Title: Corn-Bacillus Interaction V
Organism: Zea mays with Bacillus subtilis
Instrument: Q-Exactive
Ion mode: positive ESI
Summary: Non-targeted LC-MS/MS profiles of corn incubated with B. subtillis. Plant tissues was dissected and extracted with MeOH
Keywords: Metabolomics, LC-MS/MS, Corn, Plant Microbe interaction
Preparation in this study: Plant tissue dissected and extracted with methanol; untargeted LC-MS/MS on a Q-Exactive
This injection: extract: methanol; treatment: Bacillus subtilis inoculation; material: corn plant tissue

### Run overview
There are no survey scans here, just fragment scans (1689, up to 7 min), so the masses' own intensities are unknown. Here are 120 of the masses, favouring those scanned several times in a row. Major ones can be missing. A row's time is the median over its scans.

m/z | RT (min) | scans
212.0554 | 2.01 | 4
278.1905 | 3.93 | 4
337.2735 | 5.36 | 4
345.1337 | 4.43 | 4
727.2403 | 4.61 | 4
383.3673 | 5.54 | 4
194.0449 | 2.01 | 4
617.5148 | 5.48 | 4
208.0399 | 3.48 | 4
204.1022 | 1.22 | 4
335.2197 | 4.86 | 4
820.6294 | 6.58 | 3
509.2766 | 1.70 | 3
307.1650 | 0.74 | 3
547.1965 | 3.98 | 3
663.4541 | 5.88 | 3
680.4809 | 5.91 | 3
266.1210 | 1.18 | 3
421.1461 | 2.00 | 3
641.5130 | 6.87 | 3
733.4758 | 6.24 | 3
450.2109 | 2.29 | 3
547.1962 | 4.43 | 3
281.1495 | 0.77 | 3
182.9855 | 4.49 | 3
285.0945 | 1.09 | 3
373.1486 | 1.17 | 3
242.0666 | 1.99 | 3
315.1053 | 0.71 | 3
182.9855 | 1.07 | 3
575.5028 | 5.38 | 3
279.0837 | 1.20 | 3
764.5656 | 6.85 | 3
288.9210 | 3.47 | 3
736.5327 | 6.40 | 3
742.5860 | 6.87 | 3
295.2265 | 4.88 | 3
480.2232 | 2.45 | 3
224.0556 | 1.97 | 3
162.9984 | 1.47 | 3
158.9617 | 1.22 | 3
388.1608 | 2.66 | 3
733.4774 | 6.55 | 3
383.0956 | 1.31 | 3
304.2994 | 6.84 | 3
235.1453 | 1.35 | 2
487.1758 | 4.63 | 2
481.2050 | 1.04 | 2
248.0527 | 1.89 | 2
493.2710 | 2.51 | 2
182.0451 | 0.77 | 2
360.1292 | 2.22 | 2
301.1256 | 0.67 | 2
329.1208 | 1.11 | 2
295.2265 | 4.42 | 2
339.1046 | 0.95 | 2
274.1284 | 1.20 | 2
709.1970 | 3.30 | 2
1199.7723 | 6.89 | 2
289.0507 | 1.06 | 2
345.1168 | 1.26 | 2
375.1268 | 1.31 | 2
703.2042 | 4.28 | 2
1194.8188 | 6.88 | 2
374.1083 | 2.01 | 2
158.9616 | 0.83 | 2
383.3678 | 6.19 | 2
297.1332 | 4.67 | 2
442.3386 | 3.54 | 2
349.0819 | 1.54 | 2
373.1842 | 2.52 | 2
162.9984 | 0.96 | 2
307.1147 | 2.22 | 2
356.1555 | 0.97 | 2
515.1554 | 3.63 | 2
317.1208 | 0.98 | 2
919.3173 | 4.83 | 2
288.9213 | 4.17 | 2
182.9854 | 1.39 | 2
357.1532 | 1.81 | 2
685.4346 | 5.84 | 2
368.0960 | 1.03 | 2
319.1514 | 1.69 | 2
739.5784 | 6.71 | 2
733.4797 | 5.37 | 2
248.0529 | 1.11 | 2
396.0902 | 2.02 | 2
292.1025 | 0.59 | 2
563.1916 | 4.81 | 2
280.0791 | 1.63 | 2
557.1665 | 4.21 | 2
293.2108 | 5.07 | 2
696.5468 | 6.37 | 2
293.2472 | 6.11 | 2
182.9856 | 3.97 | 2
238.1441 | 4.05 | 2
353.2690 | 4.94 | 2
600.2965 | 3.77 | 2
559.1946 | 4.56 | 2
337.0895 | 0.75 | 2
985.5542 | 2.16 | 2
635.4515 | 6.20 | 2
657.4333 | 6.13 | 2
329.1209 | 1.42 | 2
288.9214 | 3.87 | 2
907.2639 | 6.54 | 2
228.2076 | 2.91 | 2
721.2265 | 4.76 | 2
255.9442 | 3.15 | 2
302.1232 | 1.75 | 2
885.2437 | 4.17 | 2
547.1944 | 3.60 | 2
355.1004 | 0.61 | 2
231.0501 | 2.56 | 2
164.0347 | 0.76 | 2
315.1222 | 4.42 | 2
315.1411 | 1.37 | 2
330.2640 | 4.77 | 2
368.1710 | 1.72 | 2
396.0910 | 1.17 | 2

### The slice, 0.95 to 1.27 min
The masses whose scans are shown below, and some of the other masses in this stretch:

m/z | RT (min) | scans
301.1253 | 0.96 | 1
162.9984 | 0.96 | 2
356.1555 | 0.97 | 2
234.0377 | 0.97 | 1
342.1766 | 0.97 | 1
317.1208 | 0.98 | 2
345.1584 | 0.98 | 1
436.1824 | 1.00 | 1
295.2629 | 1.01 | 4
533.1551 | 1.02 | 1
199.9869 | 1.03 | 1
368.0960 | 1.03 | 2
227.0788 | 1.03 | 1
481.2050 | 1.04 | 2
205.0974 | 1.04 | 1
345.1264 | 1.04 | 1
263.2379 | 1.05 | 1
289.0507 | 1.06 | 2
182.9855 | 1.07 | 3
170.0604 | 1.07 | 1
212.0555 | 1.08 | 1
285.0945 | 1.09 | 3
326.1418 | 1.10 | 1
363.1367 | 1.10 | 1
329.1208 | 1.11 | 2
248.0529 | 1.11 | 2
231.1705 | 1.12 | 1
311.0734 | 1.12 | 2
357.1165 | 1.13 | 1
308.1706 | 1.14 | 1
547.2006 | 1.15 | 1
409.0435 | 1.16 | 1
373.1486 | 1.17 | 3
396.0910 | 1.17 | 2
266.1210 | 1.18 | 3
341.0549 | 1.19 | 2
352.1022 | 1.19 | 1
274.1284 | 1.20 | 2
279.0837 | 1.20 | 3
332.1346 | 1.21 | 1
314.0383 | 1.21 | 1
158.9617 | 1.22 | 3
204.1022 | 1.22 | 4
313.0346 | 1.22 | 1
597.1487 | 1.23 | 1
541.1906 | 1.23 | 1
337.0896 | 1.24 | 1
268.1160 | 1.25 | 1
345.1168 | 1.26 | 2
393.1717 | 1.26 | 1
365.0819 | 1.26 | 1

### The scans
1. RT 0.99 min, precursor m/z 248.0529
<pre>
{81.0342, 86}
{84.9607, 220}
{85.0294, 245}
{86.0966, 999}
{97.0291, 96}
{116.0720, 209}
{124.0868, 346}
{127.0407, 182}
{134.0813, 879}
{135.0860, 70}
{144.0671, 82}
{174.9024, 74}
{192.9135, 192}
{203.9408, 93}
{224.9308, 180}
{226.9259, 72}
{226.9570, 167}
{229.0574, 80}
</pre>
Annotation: Ion formula probably C10H11NNaO5+. Another ion of the same compound would help confirm this. Some main peaks are unassigned, so the spectrum may be mixed.

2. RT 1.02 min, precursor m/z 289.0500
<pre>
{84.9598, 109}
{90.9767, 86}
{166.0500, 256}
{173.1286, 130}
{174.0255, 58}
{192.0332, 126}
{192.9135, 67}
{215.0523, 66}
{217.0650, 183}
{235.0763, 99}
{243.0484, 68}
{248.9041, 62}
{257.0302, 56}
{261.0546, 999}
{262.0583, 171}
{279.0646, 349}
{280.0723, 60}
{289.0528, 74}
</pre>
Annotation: Neutral losses: CO to 261.0546.

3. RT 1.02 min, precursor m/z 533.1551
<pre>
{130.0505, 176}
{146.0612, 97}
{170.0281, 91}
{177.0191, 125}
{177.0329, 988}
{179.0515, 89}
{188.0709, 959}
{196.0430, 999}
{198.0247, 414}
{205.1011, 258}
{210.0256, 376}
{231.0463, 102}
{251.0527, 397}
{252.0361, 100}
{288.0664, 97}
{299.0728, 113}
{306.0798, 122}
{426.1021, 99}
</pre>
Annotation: Likely formula C20H28N4O11S ([M+H]+, ion C20H29N4O11S+). Class: Carboxylic acids and derivatives. This scan alone may not settle the call.
Fragment ions: 426.1021 C18H20NO11+; 306.0798 C15H16NO4S+; 252.0361 C7H10NO9+; 251.0527 C16H11OS+; 231.0463 C4H11N2O9+; 210.0256 C5H8NO8+; 198.0247 C4H8NO8+; 196.0430 C9H10NO2S+; 188.0709 C11H10NO2+; 177.0191 C9H5O4+; 130.0505 C5H8NO3+

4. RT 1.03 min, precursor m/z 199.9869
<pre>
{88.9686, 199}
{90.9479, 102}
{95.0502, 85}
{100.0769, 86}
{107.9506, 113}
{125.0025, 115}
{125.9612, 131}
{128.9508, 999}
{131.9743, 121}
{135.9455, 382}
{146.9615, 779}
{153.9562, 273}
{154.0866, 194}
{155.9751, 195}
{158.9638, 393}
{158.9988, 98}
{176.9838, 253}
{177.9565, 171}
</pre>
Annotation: Likely inorganic or metal-containing ion.

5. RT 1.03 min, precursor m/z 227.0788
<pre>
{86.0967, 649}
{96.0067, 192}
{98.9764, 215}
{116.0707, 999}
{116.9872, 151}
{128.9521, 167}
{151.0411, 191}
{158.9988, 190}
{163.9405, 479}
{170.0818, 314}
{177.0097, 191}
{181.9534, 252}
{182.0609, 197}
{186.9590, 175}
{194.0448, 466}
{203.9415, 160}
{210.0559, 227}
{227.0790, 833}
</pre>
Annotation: Composition C11H12N2NaO2+; not identified further. Another ion of the same compound would help confirm this.

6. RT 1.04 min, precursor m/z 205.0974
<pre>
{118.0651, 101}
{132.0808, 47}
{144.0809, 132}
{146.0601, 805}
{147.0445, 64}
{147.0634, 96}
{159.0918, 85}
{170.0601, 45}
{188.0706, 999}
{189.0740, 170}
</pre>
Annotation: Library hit: Tryptophan; C11H12N2O2; [M+H]+; NC(Cc1c[nH]c2ccccc12)C(=O)O. Ambiguous: O=C(O)CNCc1c[nH]c2ccccc12 fits too. Belongs to Organoheterocyclic compounds / Indoles and derivatives.
Fragment ions: 188.0706 C11H10NO2+ loss of NH3; 170.0601 C11H8NO+ loss of H2O + NH3; 159.0918 C10H11N2+ loss of CH2O2; 146.0601 C9H8NO+ loss of C2H5NO; 144.0809 C10H10N+ loss of CH3NO2; 132.0808 C9H10N+ loss of C2H3NO2; 118.0651 C8H8N+ loss of C3H5NO2

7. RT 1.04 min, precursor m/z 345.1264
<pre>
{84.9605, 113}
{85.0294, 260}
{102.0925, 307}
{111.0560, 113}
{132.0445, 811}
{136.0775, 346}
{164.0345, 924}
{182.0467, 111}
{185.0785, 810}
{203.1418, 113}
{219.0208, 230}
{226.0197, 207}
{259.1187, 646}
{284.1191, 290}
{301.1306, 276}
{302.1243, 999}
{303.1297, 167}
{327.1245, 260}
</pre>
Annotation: Low-mass fragments fit 111.0560 C5H7N2O+.

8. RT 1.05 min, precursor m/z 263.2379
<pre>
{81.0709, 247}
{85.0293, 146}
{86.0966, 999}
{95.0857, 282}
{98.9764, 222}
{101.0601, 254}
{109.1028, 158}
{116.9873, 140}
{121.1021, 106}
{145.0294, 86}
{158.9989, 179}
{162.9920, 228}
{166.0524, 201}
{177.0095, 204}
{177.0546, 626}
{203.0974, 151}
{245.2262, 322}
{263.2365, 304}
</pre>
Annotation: Neutral losses: H2O to 245.2262. Low-mass fragments fit 121.1021 C9H13+, 95.0857 C7H11+.

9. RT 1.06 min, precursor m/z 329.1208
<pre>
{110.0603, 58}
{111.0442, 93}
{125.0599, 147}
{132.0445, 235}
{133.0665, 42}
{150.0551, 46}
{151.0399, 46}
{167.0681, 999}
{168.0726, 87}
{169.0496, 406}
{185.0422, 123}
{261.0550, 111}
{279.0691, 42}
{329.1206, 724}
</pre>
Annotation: Likely formula C13H22O8 ([M+Na]+, ion C13H22NaO8+).
Fragment ions: 329.1206 C13H22NaO8+ (precursor); 185.0422 C6H10NaO5+; 169.0496 C8H9O4+; 167.0681 C7H12NaO3+; 151.0399 C8H7O3+; 125.0599 C7H9O2+; 111.0442 C6H7O2+

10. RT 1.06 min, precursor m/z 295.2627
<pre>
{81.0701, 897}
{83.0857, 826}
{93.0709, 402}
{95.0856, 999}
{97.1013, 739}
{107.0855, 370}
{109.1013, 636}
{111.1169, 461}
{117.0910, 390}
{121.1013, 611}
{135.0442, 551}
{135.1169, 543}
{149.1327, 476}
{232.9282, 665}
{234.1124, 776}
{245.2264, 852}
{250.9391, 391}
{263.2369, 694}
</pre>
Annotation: The ion is best explained as C19H35O2+.
Fragment ions: 263.2369 C18H31O+ loss of CH4O; 245.2264 C18H29+; 149.1327 C11H17+; 135.1169 C10H15+; 121.1013 C9H13+; 117.0910 C6H13O2+; 111.1169 C8H15+; 109.1013 C8H13+; 107.0855 C8H11+; 97.1013 C7H13+; 95.0856 C7H11+; 93.0709 C7H9+; 83.0857 C6H11+; 81.0701 C6H9+

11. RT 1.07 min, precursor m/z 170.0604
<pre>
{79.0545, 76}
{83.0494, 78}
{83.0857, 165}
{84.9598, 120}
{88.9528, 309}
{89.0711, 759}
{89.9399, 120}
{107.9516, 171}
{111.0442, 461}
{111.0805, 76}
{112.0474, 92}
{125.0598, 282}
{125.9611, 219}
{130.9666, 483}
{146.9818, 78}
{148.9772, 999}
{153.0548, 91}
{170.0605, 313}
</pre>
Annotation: Composition C11H8NO+; not identified further. Another ion of the same compound would help confirm this. Some main peaks are unassigned, so the spectrum may be mixed.

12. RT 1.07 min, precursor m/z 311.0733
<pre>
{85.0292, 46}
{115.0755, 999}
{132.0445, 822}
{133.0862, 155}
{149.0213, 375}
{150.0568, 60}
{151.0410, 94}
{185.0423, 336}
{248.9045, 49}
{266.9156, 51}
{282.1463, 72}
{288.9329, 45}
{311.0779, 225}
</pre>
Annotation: Likely formula C12H16O8 ([M+Na]+, ion C12H16NaO8+).
Fragment ions: 185.0423 C6H10NaO5+; 149.0213 C6H6NaO3+; 133.0862 C6H13O3+; 115.0755 C6H11O2+; 85.0292 C4H5O2+

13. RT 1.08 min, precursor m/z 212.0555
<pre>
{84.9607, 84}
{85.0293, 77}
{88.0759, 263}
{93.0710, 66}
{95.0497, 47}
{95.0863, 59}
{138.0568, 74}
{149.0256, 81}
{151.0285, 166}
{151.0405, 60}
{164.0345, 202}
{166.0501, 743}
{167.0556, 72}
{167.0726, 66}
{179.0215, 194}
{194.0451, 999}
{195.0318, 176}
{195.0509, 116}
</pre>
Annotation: [M+H]+ of C9H9NO5, probably DIMBOA, COc1ccc2c(c1)OC(O)C(=O)N2O. Class: Benzoxazines.
Fragment ions: 194.0451 C9H8NO4+ loss of H2O; 179.0215 C8H5NO4+•; 166.0501 C8H8NO3+ loss of CH2O2; 164.0345 C8H6NO3+ loss of CH4O2; 95.0497 C6H7O+; 85.0293 C4H5O2+
Possible structures for C9H9NO5 [M+H]+ (probability): DIMBOA, COc1ccc2c(c1)OC(O)C(=O)N2O: 76%; other: 24%

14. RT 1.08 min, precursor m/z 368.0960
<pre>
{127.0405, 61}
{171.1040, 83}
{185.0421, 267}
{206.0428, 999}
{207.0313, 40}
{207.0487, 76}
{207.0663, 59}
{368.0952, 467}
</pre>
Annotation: Likely formula C14H19NO9 ([M+Na]+, ion C14H19NNaO9+). Another ion of the same compound would help confirm this.
Fragment ions: 368.0952 C14H19NNaO9+ (precursor); 207.0663 C11H11O4+; 206.0428 C8H9NNaO4+; 185.0421 C6H10NaO5+

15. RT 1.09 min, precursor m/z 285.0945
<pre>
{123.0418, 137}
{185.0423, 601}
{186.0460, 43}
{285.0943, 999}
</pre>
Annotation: Ion formula probably C11H18NaO7+.
Fragment ions: 285.0943 C11H18NaO7+ (precursor); 185.0423 C6H10NaO5+; 123.0418 C5H8NaO2+
Possible structures for C11H18O7 [M+Na]+ (probability): CC(C)=CC(=O)OC1OC(CO)C(O)C(O)C1O: 12%; CC=C(C)C(=O)OC1OC(CO)C(O)C(O)C1O (in silico): 5%; other: 83%

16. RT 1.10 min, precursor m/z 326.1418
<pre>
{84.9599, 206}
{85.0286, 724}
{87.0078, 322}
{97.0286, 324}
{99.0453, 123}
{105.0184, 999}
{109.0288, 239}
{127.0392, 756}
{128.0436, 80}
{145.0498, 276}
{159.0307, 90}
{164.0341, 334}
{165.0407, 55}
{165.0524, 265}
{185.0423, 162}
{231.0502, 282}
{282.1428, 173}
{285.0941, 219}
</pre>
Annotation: Candidate ion formulas, none certain: C16H24NO4S+ 0.19. Low-mass fragments fit 127.0392 C6H7O3+, 109.0288 C6H5O2+, 105.0184 C3H5O4+, 97.0286 C5H5O2+, 87.0078 C3H3O3+, 85.0286 C4H5O2+.

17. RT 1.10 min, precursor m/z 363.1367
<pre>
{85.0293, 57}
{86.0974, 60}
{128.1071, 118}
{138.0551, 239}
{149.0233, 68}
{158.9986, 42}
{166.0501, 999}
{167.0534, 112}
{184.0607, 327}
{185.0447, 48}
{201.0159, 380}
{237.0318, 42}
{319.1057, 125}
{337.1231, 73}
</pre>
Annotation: Low-mass fragments fit 138.0551 C7H8NO2+, 128.1071 C7H14NO+, 85.0293 C4H5O2+.

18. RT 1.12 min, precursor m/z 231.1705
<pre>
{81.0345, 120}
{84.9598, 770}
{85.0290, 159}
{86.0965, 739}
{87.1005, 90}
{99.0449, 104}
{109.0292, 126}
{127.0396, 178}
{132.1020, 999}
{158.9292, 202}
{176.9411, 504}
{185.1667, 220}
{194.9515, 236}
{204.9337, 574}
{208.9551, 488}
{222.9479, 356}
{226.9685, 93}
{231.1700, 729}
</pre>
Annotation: Likely formula C11H22N2O3 ([M+H]+, ion C11H23N2O3+).

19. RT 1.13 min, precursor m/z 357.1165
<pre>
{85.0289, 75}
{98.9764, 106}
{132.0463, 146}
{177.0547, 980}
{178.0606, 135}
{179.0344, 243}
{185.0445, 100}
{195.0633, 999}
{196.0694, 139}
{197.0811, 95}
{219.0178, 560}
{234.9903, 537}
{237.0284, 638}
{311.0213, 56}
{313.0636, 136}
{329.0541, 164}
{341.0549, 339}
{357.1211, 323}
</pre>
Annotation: Ion formula probably C14H22NaO9+. This scan alone may not settle the call.

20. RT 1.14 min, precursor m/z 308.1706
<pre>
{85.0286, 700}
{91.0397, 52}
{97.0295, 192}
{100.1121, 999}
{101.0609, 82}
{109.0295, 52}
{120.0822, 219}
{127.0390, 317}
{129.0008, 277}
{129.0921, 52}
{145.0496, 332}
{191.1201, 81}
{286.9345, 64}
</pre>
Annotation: Ion formula probably C13H26NO7+.
Fragment ions: 145.0496 C6H9O4+; 129.0921 C7H13O2+; 127.0390 C6H7O3+; 100.1121 C6H14N+; 91.0397 C3H7O3+; 85.0286 C4H5O2+

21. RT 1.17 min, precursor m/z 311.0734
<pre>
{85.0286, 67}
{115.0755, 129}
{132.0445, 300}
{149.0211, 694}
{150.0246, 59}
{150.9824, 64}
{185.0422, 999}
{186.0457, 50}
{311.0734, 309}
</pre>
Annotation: Likely formula C12H16O8 ([M+Na]+, ion C12H16NaO8+).
Fragment ions: 311.0734 C12H16NaO8+ (precursor); 185.0422 C6H10NaO5+; 149.0211 C6H6NaO3+; 115.0755 C6H11O2+; 85.0286 C4H5O2+

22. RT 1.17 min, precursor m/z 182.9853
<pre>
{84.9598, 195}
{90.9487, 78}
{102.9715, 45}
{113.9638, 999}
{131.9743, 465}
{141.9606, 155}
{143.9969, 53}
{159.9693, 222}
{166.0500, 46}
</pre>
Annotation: Likely inorganic or metal-containing ion.

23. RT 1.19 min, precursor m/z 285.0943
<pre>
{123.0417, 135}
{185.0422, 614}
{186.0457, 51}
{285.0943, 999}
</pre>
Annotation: Ion formula probably C11H18NaO7+.
Fragment ions: 285.0943 C11H18NaO7+ (precursor); 185.0422 C6H10NaO5+; 123.0417 C5H8NaO2+
Possible structures for C11H18O7 [M+Na]+ (probability): CC(C)=CC(=O)OC1OC(CO)C(O)C(O)C1O: 12%; CC=C(C)C(=O)OC1OC(CO)C(O)C(O)C1O (in silico): 5%; other: 83%

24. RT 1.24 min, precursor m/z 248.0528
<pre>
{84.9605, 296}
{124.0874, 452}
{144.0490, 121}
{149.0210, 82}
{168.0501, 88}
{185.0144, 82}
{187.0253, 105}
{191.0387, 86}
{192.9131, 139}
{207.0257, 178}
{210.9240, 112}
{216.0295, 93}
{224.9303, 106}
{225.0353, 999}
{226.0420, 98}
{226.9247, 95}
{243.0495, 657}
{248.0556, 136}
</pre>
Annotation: Reads as iron adduct ion (FeC9H20O2S+).

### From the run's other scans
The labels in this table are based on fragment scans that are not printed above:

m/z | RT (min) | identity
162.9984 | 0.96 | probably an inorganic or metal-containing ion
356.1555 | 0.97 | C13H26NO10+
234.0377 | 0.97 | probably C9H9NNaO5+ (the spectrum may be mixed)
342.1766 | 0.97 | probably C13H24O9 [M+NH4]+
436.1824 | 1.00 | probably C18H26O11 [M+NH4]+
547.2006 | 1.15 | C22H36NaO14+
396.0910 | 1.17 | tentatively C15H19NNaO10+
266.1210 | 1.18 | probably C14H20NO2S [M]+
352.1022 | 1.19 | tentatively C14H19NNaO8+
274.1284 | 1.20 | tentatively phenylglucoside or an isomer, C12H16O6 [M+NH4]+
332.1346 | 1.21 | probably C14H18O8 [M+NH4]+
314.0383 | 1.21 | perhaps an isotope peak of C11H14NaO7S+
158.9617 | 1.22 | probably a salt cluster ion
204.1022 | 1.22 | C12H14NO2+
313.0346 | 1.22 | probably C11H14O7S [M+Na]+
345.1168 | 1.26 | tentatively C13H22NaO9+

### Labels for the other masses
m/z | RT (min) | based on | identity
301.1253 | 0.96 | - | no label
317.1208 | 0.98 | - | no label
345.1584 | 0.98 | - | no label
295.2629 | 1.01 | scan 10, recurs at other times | C19H35O2+ (perhaps background, or a peak's tail)
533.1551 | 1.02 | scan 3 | probably C20H28N4O11S [M+H]+
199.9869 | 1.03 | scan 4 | probably an inorganic or metal-containing ion
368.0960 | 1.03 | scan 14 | probably C14H19NO9 [M+Na]+
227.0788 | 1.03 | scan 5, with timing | probably [M+Na]+ of the molecule that gives 205.0974 (putatively Tryptophan or an isomer)
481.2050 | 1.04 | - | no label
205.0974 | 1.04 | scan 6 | putatively Tryptophan or an isomer, C11H12N2O2 [M+H]+
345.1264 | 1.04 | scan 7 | no label
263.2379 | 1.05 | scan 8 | no label
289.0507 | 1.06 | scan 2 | no label
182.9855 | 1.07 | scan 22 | probably an inorganic or metal-containing ion
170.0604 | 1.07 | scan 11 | probably C11H8NO+ (the spectrum may be mixed)
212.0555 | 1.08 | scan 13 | likely DIMBOA, C9H9NO5 [M+H]+
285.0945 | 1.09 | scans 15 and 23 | tentatively C11H18NaO7+
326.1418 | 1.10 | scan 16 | no label
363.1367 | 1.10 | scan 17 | no label
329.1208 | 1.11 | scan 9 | probably C13H22O8 [M+Na]+
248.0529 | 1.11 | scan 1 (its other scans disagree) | tentatively C10H11NNaO5+ (the spectrum may be mixed)
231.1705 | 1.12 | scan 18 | probably C11H22N2O3 [M+H]+
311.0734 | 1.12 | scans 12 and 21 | probably C12H16O8 [M+Na]+
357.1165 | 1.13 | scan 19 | tentatively C14H22NaO9+
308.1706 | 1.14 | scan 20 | tentatively C13H26NO7+
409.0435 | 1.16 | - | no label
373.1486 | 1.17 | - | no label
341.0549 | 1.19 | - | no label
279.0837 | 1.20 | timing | probably [M+Na]+ of the molecule that gives 274.1284 (tentatively phenylglucoside or an isomer)
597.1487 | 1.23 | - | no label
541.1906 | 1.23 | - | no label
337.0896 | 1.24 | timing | probably [M+Na]+ of the molecule that gives 332.1346 (C14H18O8)
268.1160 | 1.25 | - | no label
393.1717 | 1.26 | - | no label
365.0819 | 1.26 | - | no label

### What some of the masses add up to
- At 1.04 min, 2 masses probably come from one molecule, putatively Tryptophan or an isomer (C11H12N2O2): 205.0974 [M+H]+ and 227.0788 [M+Na]+.
- At 1.20 min, 2 masses probably come from one molecule, tentatively phenylglucoside or an isomer (C12H16O6): 274.1284 [M+NH4]+ and 279.0837 [M+Na]+.
- At 1.21 min, 2 masses probably come from one molecule, C14H18O8: 332.1346 [M+NH4]+ and 337.0896 [M+Na]+.